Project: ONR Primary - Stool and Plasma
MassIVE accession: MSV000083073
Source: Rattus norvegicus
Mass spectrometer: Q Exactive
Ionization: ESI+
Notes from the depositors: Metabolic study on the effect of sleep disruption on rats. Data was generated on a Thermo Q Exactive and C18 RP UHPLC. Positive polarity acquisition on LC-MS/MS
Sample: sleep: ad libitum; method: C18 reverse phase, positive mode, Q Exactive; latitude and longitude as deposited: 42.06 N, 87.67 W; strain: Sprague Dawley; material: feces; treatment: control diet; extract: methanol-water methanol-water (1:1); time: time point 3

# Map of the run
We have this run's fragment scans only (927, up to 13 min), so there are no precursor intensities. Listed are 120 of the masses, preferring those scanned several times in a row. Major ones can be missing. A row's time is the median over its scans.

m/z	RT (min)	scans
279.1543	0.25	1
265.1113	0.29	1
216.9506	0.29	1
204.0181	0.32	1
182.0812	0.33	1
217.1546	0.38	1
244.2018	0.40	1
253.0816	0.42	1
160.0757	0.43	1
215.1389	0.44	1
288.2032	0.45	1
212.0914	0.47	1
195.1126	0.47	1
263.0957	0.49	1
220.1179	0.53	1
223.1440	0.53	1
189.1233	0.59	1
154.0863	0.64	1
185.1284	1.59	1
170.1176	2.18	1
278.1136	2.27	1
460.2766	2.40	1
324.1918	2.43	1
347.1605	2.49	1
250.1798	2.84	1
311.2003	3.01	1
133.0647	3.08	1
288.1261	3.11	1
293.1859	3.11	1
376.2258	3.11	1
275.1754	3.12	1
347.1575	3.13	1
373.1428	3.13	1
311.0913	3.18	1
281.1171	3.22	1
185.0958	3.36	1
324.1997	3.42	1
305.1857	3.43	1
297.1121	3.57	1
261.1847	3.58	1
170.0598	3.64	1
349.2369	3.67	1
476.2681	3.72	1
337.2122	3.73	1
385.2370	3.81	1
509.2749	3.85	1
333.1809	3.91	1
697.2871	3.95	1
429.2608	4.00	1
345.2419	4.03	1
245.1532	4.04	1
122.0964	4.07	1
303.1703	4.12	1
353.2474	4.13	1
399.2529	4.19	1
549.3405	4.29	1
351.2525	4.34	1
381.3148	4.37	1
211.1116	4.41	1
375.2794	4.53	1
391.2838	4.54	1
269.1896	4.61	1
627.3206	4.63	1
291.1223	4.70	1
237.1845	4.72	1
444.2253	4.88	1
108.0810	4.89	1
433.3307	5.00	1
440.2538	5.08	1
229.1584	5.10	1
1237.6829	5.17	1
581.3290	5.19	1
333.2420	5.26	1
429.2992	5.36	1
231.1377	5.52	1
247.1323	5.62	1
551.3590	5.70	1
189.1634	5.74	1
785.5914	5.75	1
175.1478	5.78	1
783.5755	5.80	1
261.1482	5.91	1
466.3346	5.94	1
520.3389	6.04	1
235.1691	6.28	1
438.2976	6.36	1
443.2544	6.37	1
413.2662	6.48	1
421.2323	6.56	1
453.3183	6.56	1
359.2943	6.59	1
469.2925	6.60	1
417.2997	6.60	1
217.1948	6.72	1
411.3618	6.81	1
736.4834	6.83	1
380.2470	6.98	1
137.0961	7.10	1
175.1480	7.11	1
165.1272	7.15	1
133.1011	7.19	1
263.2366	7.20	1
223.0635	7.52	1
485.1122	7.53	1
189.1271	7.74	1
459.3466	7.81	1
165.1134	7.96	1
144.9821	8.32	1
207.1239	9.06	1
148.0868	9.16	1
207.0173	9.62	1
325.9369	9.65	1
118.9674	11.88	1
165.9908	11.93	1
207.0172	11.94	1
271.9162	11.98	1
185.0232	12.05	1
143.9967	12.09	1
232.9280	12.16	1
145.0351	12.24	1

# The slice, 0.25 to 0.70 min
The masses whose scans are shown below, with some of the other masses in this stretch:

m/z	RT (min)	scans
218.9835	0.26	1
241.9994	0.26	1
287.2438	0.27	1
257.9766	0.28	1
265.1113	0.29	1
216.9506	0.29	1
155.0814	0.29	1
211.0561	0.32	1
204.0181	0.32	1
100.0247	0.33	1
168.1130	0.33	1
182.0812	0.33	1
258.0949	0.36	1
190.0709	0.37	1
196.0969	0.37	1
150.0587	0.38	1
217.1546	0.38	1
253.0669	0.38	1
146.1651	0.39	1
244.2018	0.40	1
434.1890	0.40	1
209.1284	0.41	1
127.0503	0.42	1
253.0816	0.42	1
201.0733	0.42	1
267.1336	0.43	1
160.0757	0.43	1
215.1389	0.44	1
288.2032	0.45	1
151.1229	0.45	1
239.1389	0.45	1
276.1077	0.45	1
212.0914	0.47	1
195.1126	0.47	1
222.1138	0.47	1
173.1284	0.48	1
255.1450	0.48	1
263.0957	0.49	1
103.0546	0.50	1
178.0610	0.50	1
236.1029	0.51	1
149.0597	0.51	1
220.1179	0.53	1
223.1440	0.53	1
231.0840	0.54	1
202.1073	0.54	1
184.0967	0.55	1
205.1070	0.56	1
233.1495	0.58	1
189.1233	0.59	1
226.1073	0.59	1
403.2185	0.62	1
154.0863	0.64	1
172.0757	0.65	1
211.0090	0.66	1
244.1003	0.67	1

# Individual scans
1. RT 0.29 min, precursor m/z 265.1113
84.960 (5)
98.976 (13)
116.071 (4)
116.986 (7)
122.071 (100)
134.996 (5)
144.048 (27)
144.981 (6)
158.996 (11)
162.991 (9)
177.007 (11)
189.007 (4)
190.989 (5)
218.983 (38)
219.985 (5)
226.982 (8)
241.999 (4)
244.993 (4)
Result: Ion formula C12H17N4OS+; adduct and structure open. This scan alone may not settle the call. Estimated probability 0.98.
Assigned peaks: 122.071: C6H8N3+; 144.048: C6H10NOS+

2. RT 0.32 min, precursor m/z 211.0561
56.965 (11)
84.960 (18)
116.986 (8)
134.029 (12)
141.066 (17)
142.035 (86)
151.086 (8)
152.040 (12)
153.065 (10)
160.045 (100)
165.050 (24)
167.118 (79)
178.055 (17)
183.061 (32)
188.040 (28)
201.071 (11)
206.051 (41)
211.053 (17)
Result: Precursor loses CO to 183.061, CH2O2 to 165.050. Low-mass fragments fit 141.066 C6H9N2O2+.

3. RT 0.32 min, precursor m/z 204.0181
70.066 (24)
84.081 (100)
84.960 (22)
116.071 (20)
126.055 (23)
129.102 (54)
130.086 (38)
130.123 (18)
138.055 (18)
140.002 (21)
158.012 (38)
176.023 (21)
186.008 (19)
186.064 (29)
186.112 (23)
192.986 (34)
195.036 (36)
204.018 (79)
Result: Precursor loses H2O to 186.008, CO to 176.023, CH2O2 to 158.012, CH2O2 + H2O to 140.002. Low-mass fragments fit 126.055 C6H8NO2+.

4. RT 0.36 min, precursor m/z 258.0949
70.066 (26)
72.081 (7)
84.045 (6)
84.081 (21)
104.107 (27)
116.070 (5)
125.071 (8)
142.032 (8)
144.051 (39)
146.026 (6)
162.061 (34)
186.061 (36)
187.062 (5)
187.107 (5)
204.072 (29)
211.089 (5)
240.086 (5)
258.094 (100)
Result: Ion formula C9H17NNaO6+; adduct and structure open. This ion alone may not settle the call.

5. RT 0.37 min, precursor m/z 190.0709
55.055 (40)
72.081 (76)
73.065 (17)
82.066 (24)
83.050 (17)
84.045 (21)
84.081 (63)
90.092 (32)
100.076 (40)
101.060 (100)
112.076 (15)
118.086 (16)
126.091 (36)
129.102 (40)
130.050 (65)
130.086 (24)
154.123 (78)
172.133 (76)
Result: Tentatively N-acetyl-dl-glutamic acid, CC(=O)NC(CCC(=O)O)C(=O)O or a related isomer (C7H11NO5, [M+H]+). Estimated probability 0.60.
Assigned peaks: 55.055: C4H7+; 72.081: C4H10N+; 73.065: C4H9O+; 82.066: C5H8N+; 83.050: C5H7O+; 84.045: C4H6NO+; 84.081: C5H10N+; 90.092: C4H12NO+ loss of C3O4; 100.076: C5H10NO+ loss of C2H2O4; 101.060: C5H9O2+ loss of C2H3NO3; 112.076: C6H10NO+ loss of CH2O4; 118.086: C5H12NO2+ loss of C2O3; 130.050: C5H8NO3+ loss of C2H4O2
Possible structures for C7H11NO5 [M+H]+ (probability): N-acetyl-dl-glutamic acid, CC(=O)NC(CCC(=O)O)C(=O)O: 46%; other: 54%

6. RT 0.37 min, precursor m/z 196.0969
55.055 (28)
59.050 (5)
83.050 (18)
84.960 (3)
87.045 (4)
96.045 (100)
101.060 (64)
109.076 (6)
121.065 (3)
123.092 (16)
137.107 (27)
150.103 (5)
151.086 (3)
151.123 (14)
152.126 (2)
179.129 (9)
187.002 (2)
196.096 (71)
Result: Likely formula C10H13NO3 ([M+H]+, ion C10H14NO3+). Estimated probability 0.75.
Assigned peaks: 55.055: C4H7+; 59.050: C3H7O+; 83.050: C5H7O+; 87.045: C4H7O2+; 96.045: C5H6NO+; 101.060: C5H9O2+ loss of C5H5NO; 196.096: precursor
Possible structures for C10H13NO3 [M+H]+ (probability): 5-(4-oxo-1-pyridinyl)pentanoic acid, O=C(O)CCCCn1ccc(=O)cc1: 10%; other: 90%

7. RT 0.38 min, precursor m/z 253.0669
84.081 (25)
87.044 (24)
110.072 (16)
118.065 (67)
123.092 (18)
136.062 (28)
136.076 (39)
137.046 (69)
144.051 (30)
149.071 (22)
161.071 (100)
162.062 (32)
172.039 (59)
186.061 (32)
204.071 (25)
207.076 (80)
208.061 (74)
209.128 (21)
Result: Low-mass fragments fit 137.046 C5H5N4O+, 136.062 C5H6N5+, 87.044 C4H7O2+.

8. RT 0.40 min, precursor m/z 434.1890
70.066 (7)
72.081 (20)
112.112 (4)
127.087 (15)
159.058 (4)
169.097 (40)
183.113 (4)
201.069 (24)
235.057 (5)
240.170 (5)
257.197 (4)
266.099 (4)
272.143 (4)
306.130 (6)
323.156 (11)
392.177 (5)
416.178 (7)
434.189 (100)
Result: Likely formula C17H31N5O4S2 ([M+H]+, ion C17H32N5O4S2+). Estimated probability 0.87.
Assigned peaks: 70.066: C4H8N+; 72.081: C4H10N+; 112.112: C7H14N+; 127.087: C6H11N2O+; 159.058: C6H11N2OS+; 169.097: C8H13N2O2+; 183.113: C9H15N2O2+; 201.069: C8H13N2O2S+; 235.057: C8H15N2O2S2+; 240.170: C12H22N3O2+; 257.197: C12H25N4O2+; 266.099: C9H20N3O2S2+; 272.143: C12H22N3O2S+; 306.130: C12H24N3O2S2+; 323.156: C12H27N4O2S2+; 416.178: C17H30N5O3S2+ loss of H2O; 434.189: precursor

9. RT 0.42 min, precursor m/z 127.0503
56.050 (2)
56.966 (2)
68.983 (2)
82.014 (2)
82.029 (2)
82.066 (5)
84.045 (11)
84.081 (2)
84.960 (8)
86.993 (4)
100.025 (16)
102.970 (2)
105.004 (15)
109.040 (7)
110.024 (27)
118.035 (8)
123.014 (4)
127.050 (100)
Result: [M+H]+ of C5H6N2O2, probably Thymine, Cc1cnc(O)nc1O.

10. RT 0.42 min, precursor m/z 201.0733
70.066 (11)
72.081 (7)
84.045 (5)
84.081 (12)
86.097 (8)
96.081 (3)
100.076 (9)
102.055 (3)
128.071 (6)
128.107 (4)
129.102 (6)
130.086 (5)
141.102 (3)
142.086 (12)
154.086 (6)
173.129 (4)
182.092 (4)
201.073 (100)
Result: Low-mass fragments fit 128.071 C6H10NO2+, 96.081 C6H10N+.

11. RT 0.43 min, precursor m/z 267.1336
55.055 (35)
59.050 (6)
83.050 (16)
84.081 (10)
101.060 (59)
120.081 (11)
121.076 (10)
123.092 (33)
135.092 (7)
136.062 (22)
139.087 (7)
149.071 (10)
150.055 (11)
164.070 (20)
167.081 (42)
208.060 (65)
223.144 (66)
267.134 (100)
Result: Best ion formula, uncertain: C13H19N2O4+. This scan alone may not settle the call. Estimated probability 0.81.
Assigned peaks: 55.055: C4H7+; 59.050: C3H7O+; 83.050: C5H7O+; 84.081: C5H10N+; 101.060: C5H9O2+; 120.081: C8H10N+; 121.076: C7H9N2+; 123.092: C7H11N2+; 135.092: C8H11N2+; 136.062: C4H10NO4+; 139.087: C7H11N2O+; 149.071: C8H9N2O+; 150.055: C8H8NO2+; 164.070: C9H10NO2+; 167.081: C8H11N2O2+; 208.060: C10H10NO4+ loss of C3H9N; 223.144: C12H19N2O2+ loss of CO2; 267.134: precursor

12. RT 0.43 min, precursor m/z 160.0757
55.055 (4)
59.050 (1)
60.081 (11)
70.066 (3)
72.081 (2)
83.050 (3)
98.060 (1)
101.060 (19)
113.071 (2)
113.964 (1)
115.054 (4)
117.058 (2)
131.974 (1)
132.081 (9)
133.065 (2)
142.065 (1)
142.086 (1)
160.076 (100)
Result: Likely formula C10H9NO ([M+H]+, ion C10H10NO+).

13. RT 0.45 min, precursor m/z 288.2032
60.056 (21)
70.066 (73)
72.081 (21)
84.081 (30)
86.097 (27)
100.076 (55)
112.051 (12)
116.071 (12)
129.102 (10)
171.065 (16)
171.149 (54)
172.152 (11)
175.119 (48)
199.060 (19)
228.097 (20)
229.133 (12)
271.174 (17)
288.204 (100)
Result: Tentatively CCC(C)C(NC(=O)C(N)CCCN=C(N)N)C(=O)O or a related isomer (C12H25N5O3, [M+H]+). Estimated probability 0.54.
Assigned peaks: 70.066: C4H8N+; 72.081: C4H10N+; 84.081: C5H10N+; 86.097: C5H12N+; 100.076: C5H10NO+; 112.051: C4H6N3O+; 116.071: C5H10NO2+; 129.102: C6H13N2O+; 171.065: C6H9N3O3+•; 171.149: C9H19N2O+; 175.119: C6H15N4O2+; 288.204: precursor

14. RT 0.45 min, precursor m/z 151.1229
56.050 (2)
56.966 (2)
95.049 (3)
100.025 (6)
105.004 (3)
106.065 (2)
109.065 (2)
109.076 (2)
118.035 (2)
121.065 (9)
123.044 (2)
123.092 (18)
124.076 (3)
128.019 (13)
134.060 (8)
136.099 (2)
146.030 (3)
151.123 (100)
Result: Best ion formula, uncertain: C9H15N2+. This scan alone may not settle the call.

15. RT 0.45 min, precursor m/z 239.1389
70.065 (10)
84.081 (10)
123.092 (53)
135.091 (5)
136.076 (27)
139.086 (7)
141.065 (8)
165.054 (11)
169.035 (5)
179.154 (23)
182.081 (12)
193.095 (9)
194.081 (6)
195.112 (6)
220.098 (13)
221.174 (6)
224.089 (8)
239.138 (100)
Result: Candidate ion formulas, none certain: C12H19N2O3+, score 0.75. Top candidate: [M+H]+ of C12H18N2O3. Under C12H19N2O3+: fragments: 195.112 C10H15N2O2+, 194.081 C10H12NO3+, 182.081 C9H12NO3+, 141.065 C6H9N2O2+, 136.076 C8H10NO+, 123.092 C7H11N2+, 84.081 C5H10N+, 70.065 C4H8N+. Precursor loses C2H7N to 194.081.

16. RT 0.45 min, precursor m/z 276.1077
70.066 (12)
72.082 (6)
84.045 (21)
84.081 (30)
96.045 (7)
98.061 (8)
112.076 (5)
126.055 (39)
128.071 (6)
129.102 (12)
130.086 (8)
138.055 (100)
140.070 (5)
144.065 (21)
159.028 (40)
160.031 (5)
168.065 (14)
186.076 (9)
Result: [M+H-H2O]+ of C11H19NO8, probably N-Acetylmuramic Acid, CC(=O)NC1C(O)OC(CO)C(O)C1OC(C)C(=O)O. Estimated probability 0.71. Class: Organooxygen compounds.
Assigned peaks: 70.066: C4H8N+; 72.082: C4H10N+; 84.045: C4H6NO+; 84.081: C5H10N+; 96.045: C5H6NO+; 98.061: C5H8NO+; 112.076: C6H10NO+; 126.055: C6H8NO2+; 128.071: C6H10NO2+; 130.086: C6H12NO2+; 138.055: C7H8NO2+; 140.070: C7H10NO2+; 144.065: C6H10NO3+; 168.065: C8H10NO3+; 186.076: C8H12NO4+ loss of C3H6O3
Possible structures (probability): N-Acetylmuramic Acid, CC(=O)NC1C(O)OC(CO)C(O)C1OC(C)C(=O)O as [M+H-H2O]+: 71%; CC(O)=NC1C2OCC(O2)C(O)C1OC(C)C(=O)O as [M+H]+: 17%; other: 12%

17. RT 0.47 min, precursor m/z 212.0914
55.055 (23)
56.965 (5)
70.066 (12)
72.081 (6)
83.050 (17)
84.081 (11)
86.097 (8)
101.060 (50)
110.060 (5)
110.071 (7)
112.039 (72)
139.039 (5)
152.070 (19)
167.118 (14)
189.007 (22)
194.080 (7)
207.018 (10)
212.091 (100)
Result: Likely formula C10H13NO4 ([M+H]+, ion C10H14NO4+). Estimated probability 0.81.
Assigned peaks: 55.055: C4H7+; 70.066: C4H8N+; 72.081: C4H10N+; 83.050: C5H7O+; 84.081: C5H10N+; 101.060: C5H9O2+; 110.060: C6H8NO+; 112.039: C5H6NO2+; 139.039: C7H7O3+ loss of C3H7NO; 152.070: C8H10NO2+ loss of C2H4O2; 212.091: precursor

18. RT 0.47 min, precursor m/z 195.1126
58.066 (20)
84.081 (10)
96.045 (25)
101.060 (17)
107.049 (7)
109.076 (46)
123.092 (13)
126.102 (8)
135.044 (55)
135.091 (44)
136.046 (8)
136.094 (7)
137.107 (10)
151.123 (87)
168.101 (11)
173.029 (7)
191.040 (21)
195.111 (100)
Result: Candidate ion formulas, none certain: C10H15N2O2+, score 0.73. Under C10H15N2O2+: assigned product ions: 151.123 C9H15N2+, 137.107 C8H13N2+, 135.091 C8H11N2+, 135.044 C8H7O2+, 123.092 C7H11N2+, 109.076 C6H9N2+, 107.049 C7H7O+, 101.060 C5H9O2+, 96.045 C5H6NO+, 84.081 C5H10N+, 58.066 C3H8N+. Precursor loses HCN to 168.101, CO2 to 151.123, C2H4O2 to 135.091.

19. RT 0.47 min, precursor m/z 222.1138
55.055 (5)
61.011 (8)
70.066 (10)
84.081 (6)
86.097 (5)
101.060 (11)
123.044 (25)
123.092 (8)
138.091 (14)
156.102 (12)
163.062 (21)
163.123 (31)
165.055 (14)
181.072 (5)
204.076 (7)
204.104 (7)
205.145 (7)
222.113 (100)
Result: Precursor loses H2O to 204.104. Low-mass fragments fit 156.102 C8H14NO2+, 138.091 C8H12NO+, 123.044 C7H7O2+, 101.060 C5H9O2+, 86.097 C5H12N+, 84.081 C5H10N+, 70.066 C4H8N+.

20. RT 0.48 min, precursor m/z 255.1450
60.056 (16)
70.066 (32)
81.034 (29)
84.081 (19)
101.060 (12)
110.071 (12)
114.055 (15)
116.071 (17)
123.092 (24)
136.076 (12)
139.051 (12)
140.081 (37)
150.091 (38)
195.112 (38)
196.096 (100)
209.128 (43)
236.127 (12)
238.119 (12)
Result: Precursor loses NH3 to 238.119. Low-mass fragments fit 139.051 C6H7N2O2+, 136.076 C8H10NO+, 123.092 C7H11N2+, 116.071 C5H10NO2+, 114.055 C5H8NO2+, 110.071 C5H8N3+, 84.081 C5H10N+, 70.066 C4H8N+.

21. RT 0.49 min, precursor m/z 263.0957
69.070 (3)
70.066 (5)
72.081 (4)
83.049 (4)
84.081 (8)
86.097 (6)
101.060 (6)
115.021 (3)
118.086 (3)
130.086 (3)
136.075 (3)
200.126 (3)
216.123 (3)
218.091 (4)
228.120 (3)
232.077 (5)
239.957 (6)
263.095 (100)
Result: Best ion formula, uncertain: C12H15N4OS+. This scan alone may not settle the call.

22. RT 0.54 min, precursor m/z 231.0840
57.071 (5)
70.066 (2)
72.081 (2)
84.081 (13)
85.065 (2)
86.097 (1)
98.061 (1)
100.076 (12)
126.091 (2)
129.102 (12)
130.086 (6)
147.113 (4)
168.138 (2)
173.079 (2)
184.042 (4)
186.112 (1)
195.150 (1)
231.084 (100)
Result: Low-mass fragments fit 126.091 C7H12NO+, 100.076 C5H10NO+, 85.065 C5H9O+, 84.081 C5H10N+, 72.081 C4H10N+, 70.066 C4H8N+.

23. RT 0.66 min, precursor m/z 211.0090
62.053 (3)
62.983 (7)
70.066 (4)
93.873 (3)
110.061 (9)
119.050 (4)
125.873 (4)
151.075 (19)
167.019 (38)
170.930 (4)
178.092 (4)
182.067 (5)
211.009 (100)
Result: Precursor loses CO2 to 167.019.

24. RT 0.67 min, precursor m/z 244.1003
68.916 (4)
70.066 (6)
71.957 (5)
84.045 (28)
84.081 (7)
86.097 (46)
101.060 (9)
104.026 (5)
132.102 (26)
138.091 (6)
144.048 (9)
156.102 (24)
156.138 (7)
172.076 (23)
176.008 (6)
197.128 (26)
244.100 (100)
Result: Low-mass fragments fit 156.138 C9H18NO+, 156.102 C8H14NO2+, 132.102 C6H14NO2+, 101.060 C5H9O2+, 86.097 C5H12N+, 84.081 C5H10N+, 84.045 C4H6NO+, 70.066 C4H8N+.

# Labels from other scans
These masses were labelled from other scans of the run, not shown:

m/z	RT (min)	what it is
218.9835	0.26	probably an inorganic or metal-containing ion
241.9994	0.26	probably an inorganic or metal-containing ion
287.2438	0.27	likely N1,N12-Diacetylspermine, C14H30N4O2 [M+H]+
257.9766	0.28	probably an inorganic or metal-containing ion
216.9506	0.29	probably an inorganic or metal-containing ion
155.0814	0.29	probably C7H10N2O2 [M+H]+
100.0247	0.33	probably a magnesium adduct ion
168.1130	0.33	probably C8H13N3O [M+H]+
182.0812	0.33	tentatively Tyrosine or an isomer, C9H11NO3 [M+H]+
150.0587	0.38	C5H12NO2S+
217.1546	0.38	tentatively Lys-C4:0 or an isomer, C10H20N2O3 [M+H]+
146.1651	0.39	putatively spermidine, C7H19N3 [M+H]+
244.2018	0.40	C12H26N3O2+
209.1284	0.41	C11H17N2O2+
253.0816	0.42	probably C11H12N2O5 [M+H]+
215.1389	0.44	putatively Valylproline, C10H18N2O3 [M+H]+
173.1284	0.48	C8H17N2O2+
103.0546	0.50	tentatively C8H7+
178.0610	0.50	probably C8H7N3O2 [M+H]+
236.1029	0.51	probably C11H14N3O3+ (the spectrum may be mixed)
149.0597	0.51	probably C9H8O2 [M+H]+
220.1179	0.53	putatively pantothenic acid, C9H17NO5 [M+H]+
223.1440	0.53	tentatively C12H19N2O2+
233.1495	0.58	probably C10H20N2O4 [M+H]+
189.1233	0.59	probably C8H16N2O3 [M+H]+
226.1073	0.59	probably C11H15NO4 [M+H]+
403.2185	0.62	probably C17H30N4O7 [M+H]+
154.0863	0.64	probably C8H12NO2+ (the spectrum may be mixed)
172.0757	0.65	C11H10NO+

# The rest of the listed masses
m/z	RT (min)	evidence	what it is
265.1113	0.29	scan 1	probably C12H17N4OS+
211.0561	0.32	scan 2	unlabelled
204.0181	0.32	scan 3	unlabelled
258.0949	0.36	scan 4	probably C9H17NNaO6+
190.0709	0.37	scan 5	tentatively N-acetyl-dl-glutamic acid or an isomer, C7H11NO5 [M+H]+
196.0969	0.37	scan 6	probably C10H13NO3 [M+H]+
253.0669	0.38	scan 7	unlabelled
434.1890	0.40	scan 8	probably C17H31N5O4S2 [M+H]+
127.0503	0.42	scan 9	likely Thymine, C5H6N2O2 [M+H]+
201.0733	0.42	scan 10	unlabelled
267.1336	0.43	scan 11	tentatively C13H19N2O4+
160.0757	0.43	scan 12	probably C10H9NO [M+H]+
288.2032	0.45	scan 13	tentatively CCC(C)C(NC(=O)C(N)CCCN=C(N)N)C(=O)O or an isomer, C12H25N5O3 [M+H]+
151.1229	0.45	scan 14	tentatively C9H15N2+
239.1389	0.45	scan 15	unlabelled
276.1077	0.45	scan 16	likely N-Acetylmuramic Acid, C11H19NO8 [M+H-H2O]+
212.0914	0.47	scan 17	probably C10H13NO4 [M+H]+
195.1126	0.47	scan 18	unlabelled
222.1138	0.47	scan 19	unlabelled
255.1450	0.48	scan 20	unlabelled
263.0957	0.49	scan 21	tentatively C12H15N4OS+
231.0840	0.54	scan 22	unlabelled
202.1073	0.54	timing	probably [M+H-H2O]+ of the molecule that gives 220.1179 (putatively pantothenic acid)
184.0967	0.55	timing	probably [M+H-2H2O]+ of the molecule that gives 220.1179 (putatively pantothenic acid)
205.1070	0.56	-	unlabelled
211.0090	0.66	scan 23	unlabelled
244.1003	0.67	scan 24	unlabelled

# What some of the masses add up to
- At 0.53 min, 3 masses probably come from one molecule, putatively pantothenic acid (C9H17NO5): 220.1179 [M+H]+, 202.1073 [M+H-H2O]+ and 184.0967 [M+H-2H2O]+.